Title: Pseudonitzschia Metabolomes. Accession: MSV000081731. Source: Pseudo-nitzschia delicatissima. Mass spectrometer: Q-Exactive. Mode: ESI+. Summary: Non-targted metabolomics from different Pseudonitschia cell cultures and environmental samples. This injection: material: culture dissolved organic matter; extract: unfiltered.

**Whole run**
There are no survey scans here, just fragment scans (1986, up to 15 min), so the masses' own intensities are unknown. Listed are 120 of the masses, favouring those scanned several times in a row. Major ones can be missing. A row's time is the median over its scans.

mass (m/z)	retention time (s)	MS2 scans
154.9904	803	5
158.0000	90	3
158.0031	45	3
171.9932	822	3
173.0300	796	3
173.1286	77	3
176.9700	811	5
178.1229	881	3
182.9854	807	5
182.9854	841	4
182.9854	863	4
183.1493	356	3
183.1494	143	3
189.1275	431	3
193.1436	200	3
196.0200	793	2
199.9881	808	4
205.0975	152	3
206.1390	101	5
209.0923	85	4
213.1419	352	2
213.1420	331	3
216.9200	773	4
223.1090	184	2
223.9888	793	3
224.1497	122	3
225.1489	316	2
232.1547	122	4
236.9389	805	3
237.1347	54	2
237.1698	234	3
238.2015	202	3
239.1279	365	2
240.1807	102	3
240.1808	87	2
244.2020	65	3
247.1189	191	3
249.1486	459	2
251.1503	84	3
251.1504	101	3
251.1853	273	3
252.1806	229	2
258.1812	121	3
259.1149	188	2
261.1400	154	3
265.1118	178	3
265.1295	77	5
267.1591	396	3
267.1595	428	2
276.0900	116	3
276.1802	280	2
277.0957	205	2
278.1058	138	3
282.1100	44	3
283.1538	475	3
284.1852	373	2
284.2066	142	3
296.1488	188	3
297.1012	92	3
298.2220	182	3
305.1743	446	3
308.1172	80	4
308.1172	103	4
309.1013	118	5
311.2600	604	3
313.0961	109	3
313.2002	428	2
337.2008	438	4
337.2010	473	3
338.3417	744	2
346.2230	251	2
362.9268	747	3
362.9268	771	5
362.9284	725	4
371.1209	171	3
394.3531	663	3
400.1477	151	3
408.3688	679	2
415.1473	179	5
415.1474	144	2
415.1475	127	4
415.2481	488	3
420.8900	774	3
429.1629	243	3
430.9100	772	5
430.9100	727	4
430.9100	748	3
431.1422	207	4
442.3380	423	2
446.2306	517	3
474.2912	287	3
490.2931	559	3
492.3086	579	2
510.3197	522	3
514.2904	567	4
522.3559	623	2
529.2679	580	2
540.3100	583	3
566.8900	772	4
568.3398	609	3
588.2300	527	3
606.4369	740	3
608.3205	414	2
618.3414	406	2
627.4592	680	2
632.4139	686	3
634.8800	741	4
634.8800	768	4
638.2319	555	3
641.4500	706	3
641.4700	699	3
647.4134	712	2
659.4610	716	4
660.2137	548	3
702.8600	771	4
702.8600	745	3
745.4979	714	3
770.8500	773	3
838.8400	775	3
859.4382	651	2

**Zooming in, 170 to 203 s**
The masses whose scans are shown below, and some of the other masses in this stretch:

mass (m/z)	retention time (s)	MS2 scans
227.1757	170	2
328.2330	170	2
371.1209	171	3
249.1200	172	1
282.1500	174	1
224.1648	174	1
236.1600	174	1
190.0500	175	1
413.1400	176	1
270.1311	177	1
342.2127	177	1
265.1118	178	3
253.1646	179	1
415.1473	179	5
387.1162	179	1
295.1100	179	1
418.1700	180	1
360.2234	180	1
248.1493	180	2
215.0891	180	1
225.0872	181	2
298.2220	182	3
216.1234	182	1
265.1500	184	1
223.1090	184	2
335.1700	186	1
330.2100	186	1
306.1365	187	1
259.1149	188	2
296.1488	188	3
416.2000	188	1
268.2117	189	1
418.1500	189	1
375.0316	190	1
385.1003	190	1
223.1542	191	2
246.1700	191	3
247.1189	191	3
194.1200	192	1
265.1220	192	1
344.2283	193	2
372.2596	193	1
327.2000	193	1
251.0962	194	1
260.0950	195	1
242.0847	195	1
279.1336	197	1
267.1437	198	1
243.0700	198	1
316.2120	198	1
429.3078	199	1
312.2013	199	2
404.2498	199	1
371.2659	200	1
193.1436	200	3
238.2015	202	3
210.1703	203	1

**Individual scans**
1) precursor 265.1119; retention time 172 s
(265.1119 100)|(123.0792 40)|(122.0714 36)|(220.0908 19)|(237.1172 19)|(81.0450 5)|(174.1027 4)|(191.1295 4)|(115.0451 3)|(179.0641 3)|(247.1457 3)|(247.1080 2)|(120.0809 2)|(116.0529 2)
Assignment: Assigned product ions: 237.1172 C11H17N4S+, 220.0908 C11H14N3S+, 122.0714 C6H8N3+. The ion is C12H17N4OS+.

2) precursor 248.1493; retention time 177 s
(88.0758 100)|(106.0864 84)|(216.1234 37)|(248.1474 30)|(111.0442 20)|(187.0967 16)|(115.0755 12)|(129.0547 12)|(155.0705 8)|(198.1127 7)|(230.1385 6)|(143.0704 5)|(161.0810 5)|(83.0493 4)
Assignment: Fragments: 216.1234 C10H18NO4+, 187.0967 C9H15O4+, 115.0755 C6H11O2+, 111.0442 C6H7O2+, 106.0864 C4H12NO2+, 88.0758 C4H10NO+. C11H22NO5+; most likely C11H21NO5 as [M+H]+. No structure assigned.
Structure candidates for C11H21NO5 [M+H]+, most likely first: 7-[bis(2-hydroxyethyl)amino]-7-oxoheptanoic acid, O=C(O)CCCCCC(=O)N(CCO)CCO (0.08); O=C(O)CCCCCC(=O)OCCNCCO (in silico) (0.06); other (0.86)

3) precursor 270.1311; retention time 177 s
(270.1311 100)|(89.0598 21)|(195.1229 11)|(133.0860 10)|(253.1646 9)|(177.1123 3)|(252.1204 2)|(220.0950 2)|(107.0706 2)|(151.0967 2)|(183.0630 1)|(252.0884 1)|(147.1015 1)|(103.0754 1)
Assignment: Appears at about the same time as scan 2, and the two masses fit one molecule, C11H21NO5, as [M+H]+ there and [M+Na]+ here. That would make the ion C11H21NNaO5+.

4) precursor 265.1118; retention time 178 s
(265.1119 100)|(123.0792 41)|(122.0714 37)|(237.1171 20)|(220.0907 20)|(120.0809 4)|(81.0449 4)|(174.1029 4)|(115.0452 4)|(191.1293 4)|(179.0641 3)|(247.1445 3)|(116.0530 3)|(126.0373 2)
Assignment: The ion is C12H17N4OS+.

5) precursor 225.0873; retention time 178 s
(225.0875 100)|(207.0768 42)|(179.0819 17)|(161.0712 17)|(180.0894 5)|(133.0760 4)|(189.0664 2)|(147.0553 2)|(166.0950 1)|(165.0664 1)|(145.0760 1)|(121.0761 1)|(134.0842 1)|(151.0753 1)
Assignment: C10H13N2O4+; most likely C10H12N2O4 as [M+H]+. No structure assigned.
Structure candidates for C10H12N2O4 [M+H]+, most likely first: 3-[5-(2-carboxyethyl)pyrazin-2-yl]propanoic acid, O=C(O)CCc1cnc(CCC(=O)O)cn1 (0.23); other (0.77)

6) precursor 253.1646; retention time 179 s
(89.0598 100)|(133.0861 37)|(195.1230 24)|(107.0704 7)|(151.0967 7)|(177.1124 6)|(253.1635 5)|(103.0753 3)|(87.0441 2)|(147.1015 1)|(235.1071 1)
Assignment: Peaks explained: 195.1230 C8H19O5+, 177.1124 C8H17O4+, 151.0967 C6H15O4+, 133.0861 C6H13O3+, 107.0704 C4H11O3+, 89.0598 C4H9O2+. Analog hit: Tetraethyleneglycol monobutyl ether | CCCCOCCOCCOCCOCCO | [M+H]+ | delta +1.9793 | +O -CH2. So [M+H]+ of C11H24O6. The link is tentative.

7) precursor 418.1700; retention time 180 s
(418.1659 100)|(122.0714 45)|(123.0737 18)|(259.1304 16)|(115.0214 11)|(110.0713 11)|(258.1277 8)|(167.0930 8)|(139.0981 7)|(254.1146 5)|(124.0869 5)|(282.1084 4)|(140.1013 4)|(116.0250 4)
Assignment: Small ions: 167.0930 C7H11N4O+, 139.0981 C6H11N4+, 124.0869 C6H10N3+, 122.0714 C6H8N3+, 110.0713 C5H8N3+.

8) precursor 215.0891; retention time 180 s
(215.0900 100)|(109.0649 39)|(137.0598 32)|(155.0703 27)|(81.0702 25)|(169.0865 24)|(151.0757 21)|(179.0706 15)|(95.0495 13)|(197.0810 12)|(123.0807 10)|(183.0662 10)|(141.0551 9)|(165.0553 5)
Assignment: Tentative composition C8H16NaO5+. The call may need more than this one scan.

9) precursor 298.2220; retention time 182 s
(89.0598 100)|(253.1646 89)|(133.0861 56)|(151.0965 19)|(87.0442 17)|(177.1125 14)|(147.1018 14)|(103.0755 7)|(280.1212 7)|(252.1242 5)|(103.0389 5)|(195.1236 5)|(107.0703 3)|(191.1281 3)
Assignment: C13H32NO6+; most likely C13H28O6 as [M+NH4]+. No structure assigned. Likely class: Organooxygen compounds.

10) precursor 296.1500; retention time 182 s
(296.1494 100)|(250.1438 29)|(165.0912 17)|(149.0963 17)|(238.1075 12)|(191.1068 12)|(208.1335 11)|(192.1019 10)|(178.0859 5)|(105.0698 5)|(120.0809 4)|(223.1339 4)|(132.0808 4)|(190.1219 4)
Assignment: C15H22NO5+; most likely C15H21NO5 as [M+H]+. No structure assigned.

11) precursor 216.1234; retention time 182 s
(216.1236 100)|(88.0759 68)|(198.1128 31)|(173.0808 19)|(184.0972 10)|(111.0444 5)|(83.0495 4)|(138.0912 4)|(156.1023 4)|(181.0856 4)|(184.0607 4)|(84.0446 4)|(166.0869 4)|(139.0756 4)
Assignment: Assigned product ions: 198.1128 C10H16NO3+, 88.0759 C4H10NO+. The ion is C10H18NO4+.

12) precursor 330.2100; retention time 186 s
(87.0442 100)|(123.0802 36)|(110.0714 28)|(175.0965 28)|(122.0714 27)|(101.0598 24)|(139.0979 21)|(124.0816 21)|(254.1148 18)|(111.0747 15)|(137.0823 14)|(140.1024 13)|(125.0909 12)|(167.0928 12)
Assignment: Small ions: 122.0714 C6H8N3+, 110.0714 C5H8N3+, 101.0598 C5H9O2+, 87.0442 C4H7O2+.

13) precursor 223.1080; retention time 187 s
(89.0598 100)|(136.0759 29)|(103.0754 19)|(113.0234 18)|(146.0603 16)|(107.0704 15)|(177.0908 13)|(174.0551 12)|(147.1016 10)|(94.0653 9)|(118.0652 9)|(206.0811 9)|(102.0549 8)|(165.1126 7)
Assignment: Tentative composition C11H15N2O3+. This ion alone may not settle the call.

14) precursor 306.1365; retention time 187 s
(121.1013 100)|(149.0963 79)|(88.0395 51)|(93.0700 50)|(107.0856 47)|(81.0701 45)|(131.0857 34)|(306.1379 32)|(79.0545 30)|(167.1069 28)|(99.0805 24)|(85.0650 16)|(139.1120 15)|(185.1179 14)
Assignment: C13H24NO5S+; most likely C13H23NO5S as [M+H]+. No structure assigned.

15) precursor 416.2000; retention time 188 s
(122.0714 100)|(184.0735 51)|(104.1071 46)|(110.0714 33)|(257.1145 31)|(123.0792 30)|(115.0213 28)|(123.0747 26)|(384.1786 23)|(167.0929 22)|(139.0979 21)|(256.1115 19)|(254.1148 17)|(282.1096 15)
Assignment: Small ions: 167.0929 C7H11N4O+, 139.0979 C6H11N4+, 122.0714 C6H8N3+, 110.0714 C5H8N3+, 104.1071 C5H14NO+.

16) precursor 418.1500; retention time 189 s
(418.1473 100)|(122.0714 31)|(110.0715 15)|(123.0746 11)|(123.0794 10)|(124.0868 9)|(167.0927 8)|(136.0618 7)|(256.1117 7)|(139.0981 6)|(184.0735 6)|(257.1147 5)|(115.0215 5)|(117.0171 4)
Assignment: Small ions: 139.0981 C6H11N4+, 136.0618 C5H6N5+, 124.0868 C6H10N3+, 122.0714 C6H8N3+, 110.0715 C5H8N3+.

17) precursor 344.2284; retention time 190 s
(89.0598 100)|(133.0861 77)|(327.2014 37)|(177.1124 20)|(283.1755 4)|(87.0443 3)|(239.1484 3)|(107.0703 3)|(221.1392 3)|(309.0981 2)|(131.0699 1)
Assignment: Peaks explained: 133.0861 C6H13O3+, 89.0598 C4H9O2+. Best structure, with high confidence: heptaethylene glycol, OCCOCCOCCOCCOCCOCCOCCO (C14H30O8, [M+NH4]+).
Structure candidates for C14H30O8 [M+NH4]+, most likely first: heptaethylene glycol, OCCOCCOCCOCCOCCOCCOCCO (0.96); other (0.04)

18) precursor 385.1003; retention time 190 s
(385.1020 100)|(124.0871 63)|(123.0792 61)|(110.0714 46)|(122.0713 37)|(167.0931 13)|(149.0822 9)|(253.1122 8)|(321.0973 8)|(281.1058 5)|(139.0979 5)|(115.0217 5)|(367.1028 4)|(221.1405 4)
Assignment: Tentative formulas, best first: C15H21N4O4S2+ 0.35. Small ions: 139.0979 C6H11N4+, 124.0871 C6H10N3+, 122.0713 C6H8N3+, 110.0714 C5H8N3+.

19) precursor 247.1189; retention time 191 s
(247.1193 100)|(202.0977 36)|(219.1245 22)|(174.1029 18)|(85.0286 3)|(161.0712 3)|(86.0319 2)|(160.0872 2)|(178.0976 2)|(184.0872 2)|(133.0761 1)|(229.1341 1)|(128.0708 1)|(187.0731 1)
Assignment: C12H15N4O2+; most likely C12H14N4O2 as [M+H]+. No structure assigned.

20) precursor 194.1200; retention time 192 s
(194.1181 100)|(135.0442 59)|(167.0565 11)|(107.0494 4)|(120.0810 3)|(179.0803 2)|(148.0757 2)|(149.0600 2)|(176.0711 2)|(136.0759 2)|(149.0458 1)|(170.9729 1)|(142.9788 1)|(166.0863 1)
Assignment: Fragments: 135.0442 C8H7O2+, 107.0494 C7H7O+. The ion is C11H16NO2+.

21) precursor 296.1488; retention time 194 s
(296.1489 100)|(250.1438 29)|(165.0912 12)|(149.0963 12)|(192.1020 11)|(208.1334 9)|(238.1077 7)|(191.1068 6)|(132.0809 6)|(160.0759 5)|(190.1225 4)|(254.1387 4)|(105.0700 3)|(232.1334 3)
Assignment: C15H22NO5+; most likely C15H21NO5 as [M+H]+. No structure assigned.

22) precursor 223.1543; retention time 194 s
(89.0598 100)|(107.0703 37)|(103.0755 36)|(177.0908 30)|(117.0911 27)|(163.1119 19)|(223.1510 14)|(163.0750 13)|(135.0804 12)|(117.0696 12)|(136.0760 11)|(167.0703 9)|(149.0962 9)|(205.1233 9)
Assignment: C10H23O5+; most likely C10H22O5 as [M+H]+. No structure assigned. Likely class: Organooxygen compounds.
Structure candidates for C10H22O5 [M+H]+, most likely first: CC(O)COC(C)COCCOCCO (in silico) (0.16); 2-[2-[2-(2-hydroxyethoxy)ethoxy]propoxy]propan-1-ol, CC(CO)OCC(C)OCCOCCO (0.08); CC(CO)OC(C)COCCOCCO (in silico) (0.03); other (0.73)

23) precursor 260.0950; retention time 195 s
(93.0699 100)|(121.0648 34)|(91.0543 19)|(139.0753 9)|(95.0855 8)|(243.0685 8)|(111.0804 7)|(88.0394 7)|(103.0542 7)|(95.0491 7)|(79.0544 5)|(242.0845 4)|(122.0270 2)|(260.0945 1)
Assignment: Assigned ions: 121.0648 C8H9O+, 93.0699 C7H9+, 91.0543 C7H7+. The ion is C11H18NO4S+.

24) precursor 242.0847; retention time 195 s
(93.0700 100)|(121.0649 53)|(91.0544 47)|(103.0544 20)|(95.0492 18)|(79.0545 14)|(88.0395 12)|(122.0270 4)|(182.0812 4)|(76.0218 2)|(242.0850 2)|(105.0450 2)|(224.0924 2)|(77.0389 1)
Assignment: C11H16NO3S+; most likely C11H15NO3S as [M+H]+. No structure assigned.

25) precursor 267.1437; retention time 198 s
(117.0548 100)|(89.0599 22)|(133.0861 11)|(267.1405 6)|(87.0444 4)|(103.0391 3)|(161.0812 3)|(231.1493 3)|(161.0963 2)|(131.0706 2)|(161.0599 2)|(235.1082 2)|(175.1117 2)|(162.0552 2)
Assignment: C11H23O7+; most likely C11H22O7 as [M+H]+. No structure assigned. Likely class: Carboxylic acids and derivatives.
Structure candidates for C11H22O7 [M+H]+, most likely first: COC(=O)COCCOCCOCCOCCO (0.37); other (0.63)

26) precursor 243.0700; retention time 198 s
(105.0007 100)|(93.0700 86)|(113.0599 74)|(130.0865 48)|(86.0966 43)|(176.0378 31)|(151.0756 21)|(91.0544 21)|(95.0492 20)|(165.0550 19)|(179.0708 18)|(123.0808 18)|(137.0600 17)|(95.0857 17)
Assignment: Small ions: 123.0808 C8H11O+, 113.0599 C6H9O2+, 95.0492 C6H7O+, 93.0700 C7H9+, 91.0544 C7H7+.

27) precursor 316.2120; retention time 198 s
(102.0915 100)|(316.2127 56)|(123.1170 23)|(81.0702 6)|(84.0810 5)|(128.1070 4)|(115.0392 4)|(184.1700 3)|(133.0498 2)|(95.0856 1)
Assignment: C16H30NO5+; most likely C16H29NO5 as [M+H]+. No structure assigned.
Structure candidates for C16H29NO5 [M+H]+, most likely first: COC(=O)CCC(=O)OCCN1C(C)(C)CC(O)CC1(C)C (0.11); CC1(C)CC(OC(=O)CCCC(=O)O)CC(C)(C)N1CCO (in silico) (0.03); COC(=O)CCC(=O)OC1CC(C)(C)N(CCO)C(C)(C)C1 (in silico) (0.03); other (0.83)

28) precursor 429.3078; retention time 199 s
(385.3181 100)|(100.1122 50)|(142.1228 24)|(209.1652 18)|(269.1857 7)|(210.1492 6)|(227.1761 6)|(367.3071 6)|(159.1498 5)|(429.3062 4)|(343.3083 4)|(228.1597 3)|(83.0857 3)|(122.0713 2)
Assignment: Assigned ions: 385.3181 C20H41N4O3+, 209.1652 C12H21N2O+, 142.1228 C8H16NO+, 100.1122 C6H14N+. C21H41N4O5+; most likely C21H40N4O5 as [M+H]+. No structure assigned. Likely class: Fatty Acyls.

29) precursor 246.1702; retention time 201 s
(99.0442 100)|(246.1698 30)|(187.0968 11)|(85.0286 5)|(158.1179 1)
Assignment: Fragment formulas: 187.0968 C9H15O4+, 99.0442 C5H7O2+, 85.0286 C4H5O2+. The ion is C12H24NO4+.

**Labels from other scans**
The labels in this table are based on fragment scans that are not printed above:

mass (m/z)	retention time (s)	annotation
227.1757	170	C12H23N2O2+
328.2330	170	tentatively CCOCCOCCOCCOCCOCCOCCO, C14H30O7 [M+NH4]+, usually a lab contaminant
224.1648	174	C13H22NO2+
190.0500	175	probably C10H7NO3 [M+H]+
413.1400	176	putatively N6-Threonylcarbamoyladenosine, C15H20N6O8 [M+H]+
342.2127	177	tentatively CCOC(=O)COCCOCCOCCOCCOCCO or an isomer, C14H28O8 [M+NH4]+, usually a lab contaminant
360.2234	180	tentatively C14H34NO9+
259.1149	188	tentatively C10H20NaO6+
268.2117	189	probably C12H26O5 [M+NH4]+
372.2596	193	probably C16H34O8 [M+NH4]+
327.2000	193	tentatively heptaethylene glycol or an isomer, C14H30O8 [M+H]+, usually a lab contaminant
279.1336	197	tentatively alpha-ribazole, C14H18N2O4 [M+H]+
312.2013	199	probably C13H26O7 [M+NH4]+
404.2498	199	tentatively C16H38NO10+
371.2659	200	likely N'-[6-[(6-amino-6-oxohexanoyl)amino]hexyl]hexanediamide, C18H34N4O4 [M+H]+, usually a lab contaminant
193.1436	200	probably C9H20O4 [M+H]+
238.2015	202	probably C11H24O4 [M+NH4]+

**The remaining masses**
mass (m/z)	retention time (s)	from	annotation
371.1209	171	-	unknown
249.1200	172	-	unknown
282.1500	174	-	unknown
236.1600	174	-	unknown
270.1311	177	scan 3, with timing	probably [M+Na]+ of the molecule that gives 248.1493 (C11H21NO5)
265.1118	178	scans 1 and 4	C12H17N4OS+
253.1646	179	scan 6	probably C11H24O6 [M+H]+
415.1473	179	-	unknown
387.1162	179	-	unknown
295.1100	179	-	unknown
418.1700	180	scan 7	unknown
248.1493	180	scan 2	probably C11H21NO5 [M+H]+
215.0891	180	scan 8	tentatively C8H16NaO5+
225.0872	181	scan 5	probably C10H12N2O4 [M+H]+
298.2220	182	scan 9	probably C13H28O6 [M+NH4]+
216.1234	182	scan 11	C10H18NO4+
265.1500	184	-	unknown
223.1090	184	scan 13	tentatively C11H15N2O3+
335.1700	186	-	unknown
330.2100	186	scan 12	unknown
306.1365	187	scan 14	probably C13H23NO5S [M+H]+
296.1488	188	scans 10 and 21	probably C15H21NO5 [M+H]+
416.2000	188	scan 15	unknown
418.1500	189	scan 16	unknown
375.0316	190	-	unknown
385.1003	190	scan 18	unknown
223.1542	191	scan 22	probably C10H22O5 [M+H]+
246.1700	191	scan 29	C12H24NO4+
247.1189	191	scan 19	probably C12H14N4O2 [M+H]+
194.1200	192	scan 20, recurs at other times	C11H16NO2+ (perhaps background, or a peak's tail)
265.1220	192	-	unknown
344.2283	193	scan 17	heptaethylene glycol, C14H30O8 [M+NH4]+, usually a lab contaminant
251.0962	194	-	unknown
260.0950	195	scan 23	C11H18NO4S+
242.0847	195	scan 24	probably C11H15NO3S [M+H]+
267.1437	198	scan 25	probably C11H22O7 [M+H]+
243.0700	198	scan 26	unknown
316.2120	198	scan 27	probably C16H29NO5 [M+H]+
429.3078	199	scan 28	probably C21H40N4O5 [M+H]+
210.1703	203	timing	probably [M+NH4]+ of the molecule that gives 193.1436 (C9H20O4)

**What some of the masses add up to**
- At 180 s, 2 masses probably come from one molecule, C11H21NO5: 248.1493 [M+H]+ and 270.1311 [M+Na]+.
- At 200 s, 2 masses probably come from one molecule, C9H20O4: 193.1436 [M+H]+ and 210.1703 [M+NH4]+.